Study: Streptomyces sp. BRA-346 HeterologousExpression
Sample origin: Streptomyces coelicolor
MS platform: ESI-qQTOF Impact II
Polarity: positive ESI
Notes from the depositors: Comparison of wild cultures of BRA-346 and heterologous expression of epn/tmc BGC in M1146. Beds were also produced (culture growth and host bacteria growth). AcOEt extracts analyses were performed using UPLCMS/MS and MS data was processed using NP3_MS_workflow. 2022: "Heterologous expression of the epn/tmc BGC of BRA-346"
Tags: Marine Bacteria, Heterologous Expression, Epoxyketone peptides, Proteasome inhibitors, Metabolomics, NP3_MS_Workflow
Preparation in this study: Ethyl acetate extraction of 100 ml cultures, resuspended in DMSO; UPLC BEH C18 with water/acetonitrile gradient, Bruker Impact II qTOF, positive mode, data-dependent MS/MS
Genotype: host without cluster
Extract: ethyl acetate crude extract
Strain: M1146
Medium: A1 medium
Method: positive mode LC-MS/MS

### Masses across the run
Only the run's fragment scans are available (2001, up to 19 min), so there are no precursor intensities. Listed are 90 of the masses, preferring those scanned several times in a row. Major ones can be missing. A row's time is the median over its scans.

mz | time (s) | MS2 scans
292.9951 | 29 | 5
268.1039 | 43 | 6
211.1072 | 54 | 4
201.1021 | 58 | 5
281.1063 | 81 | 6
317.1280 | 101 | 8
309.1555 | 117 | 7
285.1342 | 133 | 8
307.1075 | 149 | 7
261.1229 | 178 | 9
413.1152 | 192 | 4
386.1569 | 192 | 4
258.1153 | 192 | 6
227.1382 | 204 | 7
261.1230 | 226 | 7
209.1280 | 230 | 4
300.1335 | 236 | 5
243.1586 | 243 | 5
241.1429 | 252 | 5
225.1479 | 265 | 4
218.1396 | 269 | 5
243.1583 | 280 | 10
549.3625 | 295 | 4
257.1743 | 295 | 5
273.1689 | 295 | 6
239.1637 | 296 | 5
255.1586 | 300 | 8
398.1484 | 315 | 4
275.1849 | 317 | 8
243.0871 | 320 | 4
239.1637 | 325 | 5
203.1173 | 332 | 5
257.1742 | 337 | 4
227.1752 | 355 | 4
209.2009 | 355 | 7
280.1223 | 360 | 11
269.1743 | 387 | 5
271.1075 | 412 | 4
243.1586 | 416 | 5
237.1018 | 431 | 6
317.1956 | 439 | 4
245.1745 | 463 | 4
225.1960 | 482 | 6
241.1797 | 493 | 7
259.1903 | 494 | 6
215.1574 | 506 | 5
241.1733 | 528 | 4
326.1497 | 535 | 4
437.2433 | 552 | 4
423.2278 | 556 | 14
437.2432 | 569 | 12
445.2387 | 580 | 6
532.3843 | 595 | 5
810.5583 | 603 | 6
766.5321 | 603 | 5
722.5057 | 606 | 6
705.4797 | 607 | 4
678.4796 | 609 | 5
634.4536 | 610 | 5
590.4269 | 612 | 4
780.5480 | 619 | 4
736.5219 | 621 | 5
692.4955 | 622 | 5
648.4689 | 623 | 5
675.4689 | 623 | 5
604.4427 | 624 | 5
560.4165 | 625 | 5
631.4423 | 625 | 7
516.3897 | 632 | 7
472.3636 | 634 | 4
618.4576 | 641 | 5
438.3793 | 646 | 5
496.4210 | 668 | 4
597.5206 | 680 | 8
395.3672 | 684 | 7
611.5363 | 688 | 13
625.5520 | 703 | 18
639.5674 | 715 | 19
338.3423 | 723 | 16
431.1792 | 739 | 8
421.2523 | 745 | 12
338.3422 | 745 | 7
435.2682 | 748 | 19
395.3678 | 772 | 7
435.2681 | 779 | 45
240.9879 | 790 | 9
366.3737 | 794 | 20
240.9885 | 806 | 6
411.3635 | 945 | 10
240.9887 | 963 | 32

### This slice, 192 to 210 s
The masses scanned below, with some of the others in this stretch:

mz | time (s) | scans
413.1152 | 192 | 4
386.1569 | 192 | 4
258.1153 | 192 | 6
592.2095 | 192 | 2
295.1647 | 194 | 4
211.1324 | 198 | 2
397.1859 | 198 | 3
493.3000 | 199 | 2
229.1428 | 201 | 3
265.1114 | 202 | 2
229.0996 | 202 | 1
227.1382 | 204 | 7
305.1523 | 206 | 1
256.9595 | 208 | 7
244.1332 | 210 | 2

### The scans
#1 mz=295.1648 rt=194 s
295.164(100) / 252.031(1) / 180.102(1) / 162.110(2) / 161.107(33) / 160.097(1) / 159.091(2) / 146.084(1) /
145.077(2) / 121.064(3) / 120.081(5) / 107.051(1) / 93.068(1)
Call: Tentative composition C15H23N2O4+.
Peak assignments:
  295.164 C15H23N2O4+ precursor
  161.107 C10H13N2+
  159.091 C10H11N2+
  145.077 C9H9N2+
  120.081 C8H10N+

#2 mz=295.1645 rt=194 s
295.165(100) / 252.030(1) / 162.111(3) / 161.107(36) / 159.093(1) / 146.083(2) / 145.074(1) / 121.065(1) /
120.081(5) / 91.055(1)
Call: Tentative composition C15H23N2O4+.
Peak assignments:
  295.165 C15H23N2O4+ precursor
  161.107 C10H13N2+
  121.065 C8H9O+
  120.081 C8H10N+

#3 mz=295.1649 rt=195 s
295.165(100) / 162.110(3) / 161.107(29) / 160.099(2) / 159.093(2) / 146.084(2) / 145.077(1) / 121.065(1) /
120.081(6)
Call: Tentative composition C15H23N2O4+.
Peak assignments:
  295.165 C15H23N2O4+ precursor
  161.107 C10H13N2+
  145.077 C9H9N2+
  120.081 C8H10N+

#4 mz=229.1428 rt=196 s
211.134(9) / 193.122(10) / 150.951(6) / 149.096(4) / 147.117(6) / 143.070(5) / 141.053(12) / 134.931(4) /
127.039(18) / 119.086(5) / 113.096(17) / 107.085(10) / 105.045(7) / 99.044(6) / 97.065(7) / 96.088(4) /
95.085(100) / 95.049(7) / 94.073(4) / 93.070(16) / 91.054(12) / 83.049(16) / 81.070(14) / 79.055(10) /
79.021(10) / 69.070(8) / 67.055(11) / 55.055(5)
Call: Ion C12H21O4+, likely [M+H]+ of C12H20O4; structure open.
Peak assignments:
  211.134 C12H19O3+ (loss of H2O)
  193.122 C12H17O2+ (loss of 2 H2O)
  149.096 C10H13O+
  147.117 C11H15+
  143.070 C7H11O3+ (loss of C5H10O)
  127.039 C6H7O3+
  119.086 C9H11+
  113.096 C7H13O+
  107.085 C8H11+
  99.044 C5H7O2+
  97.065 C6H9O+
  95.085 C7H11+
  95.049 C6H7O+
  93.070 C7H9+
  91.054 C7H7+
  83.049 C5H7O+
  81.070 C6H9+
  79.055 C6H7+
  69.070 C5H9+
  55.055 C4H7+

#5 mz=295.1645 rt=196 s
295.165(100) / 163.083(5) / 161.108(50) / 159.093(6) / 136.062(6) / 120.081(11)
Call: Low-mass fragments fit 161.108 C10H13N2+, 120.081 C8H10N+. Commonly read as 120.081 (phenylalanine immonium), though other structures fit. Ranked ion formulas (unconfirmed): C15H23N2O4+ 0.15. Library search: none.

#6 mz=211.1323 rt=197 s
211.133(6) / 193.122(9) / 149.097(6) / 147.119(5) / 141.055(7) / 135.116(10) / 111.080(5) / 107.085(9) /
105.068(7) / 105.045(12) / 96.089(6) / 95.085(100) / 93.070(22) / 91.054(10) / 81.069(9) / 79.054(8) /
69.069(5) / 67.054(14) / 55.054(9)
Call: Elutes with scan 4, and the two masses fit one molecule, C12H20O4, as [M+H]+ there and [M+H-H2O]+ here. That would make the ion C12H19O3+.
Structure candidates for C12H18O3 [M+H]+, most likely first:
  19% CCC=C(C)CC1OC(=O)C(C)=C1OC
  4% Salinilactone H, CCC(C)CCC(=O)C12CC1COC2=O
  77% not listed
Peak assignments:
  211.133 C12H19O3+ precursor
  193.122 C12H17O2+ (loss of H2O)
  149.097 C10H13O+ (loss of C2H6O2)
  141.055 C7H9O3+ (loss of C5H10)
  135.116 C10H15+ (loss of C2H4O3)
  111.080 C7H11O+
  107.085 C8H11+
  95.085 C7H11+
  93.070 C7H9+
  91.054 C7H7+
  81.069 C6H9+
  79.054 C6H7+
  69.069 C5H9+
  67.054 C5H7+
  55.054 C4H7+

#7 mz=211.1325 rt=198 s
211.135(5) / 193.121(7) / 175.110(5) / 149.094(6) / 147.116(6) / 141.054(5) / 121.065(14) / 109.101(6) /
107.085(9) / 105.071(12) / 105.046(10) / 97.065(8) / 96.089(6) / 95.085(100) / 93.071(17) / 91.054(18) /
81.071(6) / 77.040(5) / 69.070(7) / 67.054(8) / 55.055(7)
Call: Comes out with scan 4, and together they fit one molecule, C12H20O4, as [M+H]+ there and [M+H-H2O]+ here. So this ion is probably C12H19O3+.
Peak assignments:
  211.135 C12H19O3+ precursor
  147.116 C11H15+ (loss of CH2O2 + H2O)
  141.054 C7H9O3+ (loss of C5H10)
  121.065 C8H9O+ (loss of C4H10O2)
  109.101 C8H13+
  107.085 C8H11+
  97.065 C6H9O+
  95.085 C7H11+
  93.071 C7H9+
  91.054 C7H7+
  81.071 C6H9+
  69.070 C5H9+
  67.054 C5H7+

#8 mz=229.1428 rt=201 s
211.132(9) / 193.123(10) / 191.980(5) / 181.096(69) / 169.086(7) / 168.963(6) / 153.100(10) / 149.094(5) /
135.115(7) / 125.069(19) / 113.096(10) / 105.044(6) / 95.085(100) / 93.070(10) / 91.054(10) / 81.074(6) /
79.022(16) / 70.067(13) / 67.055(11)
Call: Low-mass fragments fit 113.096 C7H13O+, 105.044 C6H5N2+, 95.085 C7H11+, 93.070 C7H9+, 67.055 C5H7+. Formula: undetermined. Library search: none.

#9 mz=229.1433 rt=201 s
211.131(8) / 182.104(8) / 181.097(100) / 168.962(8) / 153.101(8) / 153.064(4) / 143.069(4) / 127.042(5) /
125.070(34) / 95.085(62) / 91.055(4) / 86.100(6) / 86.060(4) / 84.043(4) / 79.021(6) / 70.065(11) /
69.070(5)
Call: Low-mass fragments fit 95.085 C7H11+, 70.065 C4H8N+, 69.070 C5H9+. Formula: undetermined. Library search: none.

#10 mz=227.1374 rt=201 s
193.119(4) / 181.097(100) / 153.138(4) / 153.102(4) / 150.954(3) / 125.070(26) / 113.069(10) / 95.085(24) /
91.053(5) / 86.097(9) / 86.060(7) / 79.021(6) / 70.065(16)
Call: Precursor loses C2H6O to 181.097. Low-mass fragments fit 95.085 C7H11+, 86.097 C5H12N+, 86.060 C4H8NO+, 70.065 C4H8N+. Commonly read as 70.065 (proline immonium), though other structures fit. Formula: undetermined. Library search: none.

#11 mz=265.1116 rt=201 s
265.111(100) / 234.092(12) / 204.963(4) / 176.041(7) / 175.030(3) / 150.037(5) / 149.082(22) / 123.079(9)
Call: Tentative composition C12H17N4OS+.
Peak assignments:
  265.111 C12H17N4OS+ precursor
  176.041 C9H8N2S+•
  150.037 C8H8NS+
  149.082 C7H9N4+
  123.079 C6H9N3+•

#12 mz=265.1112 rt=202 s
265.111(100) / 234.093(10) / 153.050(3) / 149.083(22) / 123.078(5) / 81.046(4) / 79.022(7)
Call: Tentative composition C12H17N4OS+. This scan alone may not settle the call.
Peak assignments:
  265.111 C12H17N4OS+ precursor
  234.093 C11H14N4S+•
  149.083 C9H11NO+•
  79.022 C2H7OS+

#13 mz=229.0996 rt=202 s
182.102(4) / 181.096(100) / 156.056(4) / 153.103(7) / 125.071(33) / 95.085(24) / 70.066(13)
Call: [M+H]+ of C10H16N2O2S; a weak lead is cyclo(methionylpropyl), CSCCC1NC(=O)C2CCCN2C1=O or something close to it.
Peak assignments:
  181.096 C9H13N2O2+ (loss of CH4S)
  153.103 C8H13N2O+ (loss of C2H4OS)
  125.071 C6H9N2O+
  95.085 C7H11+
  70.066 C4H8N+

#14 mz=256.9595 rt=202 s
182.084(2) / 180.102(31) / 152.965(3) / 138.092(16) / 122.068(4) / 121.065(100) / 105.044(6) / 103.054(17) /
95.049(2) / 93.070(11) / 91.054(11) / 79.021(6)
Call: Formula: undetermined. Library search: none.

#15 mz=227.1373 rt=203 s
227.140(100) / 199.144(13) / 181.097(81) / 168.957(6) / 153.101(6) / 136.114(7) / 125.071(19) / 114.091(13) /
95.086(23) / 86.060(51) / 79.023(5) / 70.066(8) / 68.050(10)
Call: Ion C11H19N2O3+, likely [M+H]+ of C11H18N2O3; structure open.
Peak assignments:
  227.140 C11H19N2O3+ precursor
  199.144 C10H19N2O2+ (loss of CO)
  181.097 C9H13N2O2+ (loss of C2H6O)
  125.071 C6H9N2O+
  114.091 C6H12NO+
  95.086 C7H11+
  86.060 C4H8NO+
  68.050 C4H6N+

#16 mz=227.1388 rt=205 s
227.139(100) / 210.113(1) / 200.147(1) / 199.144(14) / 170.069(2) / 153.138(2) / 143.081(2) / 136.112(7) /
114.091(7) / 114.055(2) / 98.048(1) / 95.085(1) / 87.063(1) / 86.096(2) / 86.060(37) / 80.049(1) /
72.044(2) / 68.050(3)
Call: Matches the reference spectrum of cyclo(L-Leu-L-4-Hyp). Formula C11H18N2O3, ion [M+H]+, structure CC(C)CC1NC(=O)C2CC(O)CN2C1=O. Isomers are not excluded. Class: Organic acids and derivatives / Carboxylic acids and derivatives.
Peak assignments:
  227.139 C11H19N2O3+ precursor
  210.113 C11H16NO3+ (loss of NH3)
  199.144 C10H19N2O2+ (loss of CO)
  153.138 C9H17N2+ (loss of C2H2O3)
  143.081 C6H11N2O2+ (loss of C5H8O)
  136.112 C9H14N+ (loss of C2H5NO3)
  114.091 C6H12NO+
  114.055 C5H8NO2+
  86.096 C5H12N+
  86.060 C4H8NO+
  80.049 C5H6N+
  72.044 C3H6NO+
  68.050 C4H6N+

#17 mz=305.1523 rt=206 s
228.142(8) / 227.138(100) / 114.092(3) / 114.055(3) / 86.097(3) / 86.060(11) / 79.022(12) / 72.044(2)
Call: Ranked ion formulas (unconfirmed): C13H25N2O4S+ 0.60. Top candidate: [M+H]+ of C13H24N2O4S. Under C13H25N2O4S+: assigned product ions: 227.138 C11H19N2O3+, 86.060 C4H8NO+, 79.022 C2H7OS+. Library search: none.

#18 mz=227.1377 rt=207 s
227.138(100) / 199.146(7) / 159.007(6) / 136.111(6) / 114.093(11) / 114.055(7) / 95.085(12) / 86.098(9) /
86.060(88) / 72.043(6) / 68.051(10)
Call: Ion C11H19N2O3+, likely [M+H]+ of C11H18N2O3; structure open. This scan alone may not settle the call.
Structure candidates for C11H18N2O3 [M+H]+, most likely first:
  19% CC(C)CC1NC(=O)C2C(O)CCN2C1=O
  9% cyclo(L-Leu-L-4-Hyp), CC(C)CC1NC(=O)C2CC(O)CN2C1=O
  6% cyclo(2-Hydroxy-Pro-Leu), CC(C)CC1NC(=O)C2(O)CCCN2C1=O
  5% CCC(C)C1NC(=O)C2C(O)CCN2C1=O
  4% CC(C)CC1N=C(O)C2CCC(O)N2C1=O
  57% not listed
Peak assignments:
  227.138 C11H19N2O3+ precursor
  136.111 C9H14N+ (loss of C2H5NO3)
  114.055 C5H8NO2+
  95.085 C7H11+
  86.060 C4H8NO+
  72.043 C3H6NO+

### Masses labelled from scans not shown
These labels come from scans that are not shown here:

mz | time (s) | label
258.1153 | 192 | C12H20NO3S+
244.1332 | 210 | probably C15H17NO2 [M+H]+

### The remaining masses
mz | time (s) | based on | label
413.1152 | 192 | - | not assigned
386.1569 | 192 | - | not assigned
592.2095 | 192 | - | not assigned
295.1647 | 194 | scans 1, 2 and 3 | tentatively C15H23N2O4+
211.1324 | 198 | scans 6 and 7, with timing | probably [M+H-H2O]+ of the molecule that gives 229.1428 (C12H20O4)
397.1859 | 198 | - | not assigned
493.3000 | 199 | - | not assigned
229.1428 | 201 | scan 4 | probably C12H20O4 [M+H]+
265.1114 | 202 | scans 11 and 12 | tentatively C12H17N4OS+
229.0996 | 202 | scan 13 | tentatively cyclo(methionylpropyl) or an isomer, C10H16N2O2S [M+H]+
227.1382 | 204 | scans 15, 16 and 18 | putatively cyclo(L-Leu-L-4-Hyp) or an isomer, C11H18N2O3 [M+H]+
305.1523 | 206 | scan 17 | not assigned
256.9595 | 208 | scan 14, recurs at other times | not assigned (perhaps background, or a peak's tail)

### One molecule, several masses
- At 201 s, 2 masses probably come from one molecule, C12H20O4: 229.1428 [M+H]+ and 211.1324 [M+H-H2O]+.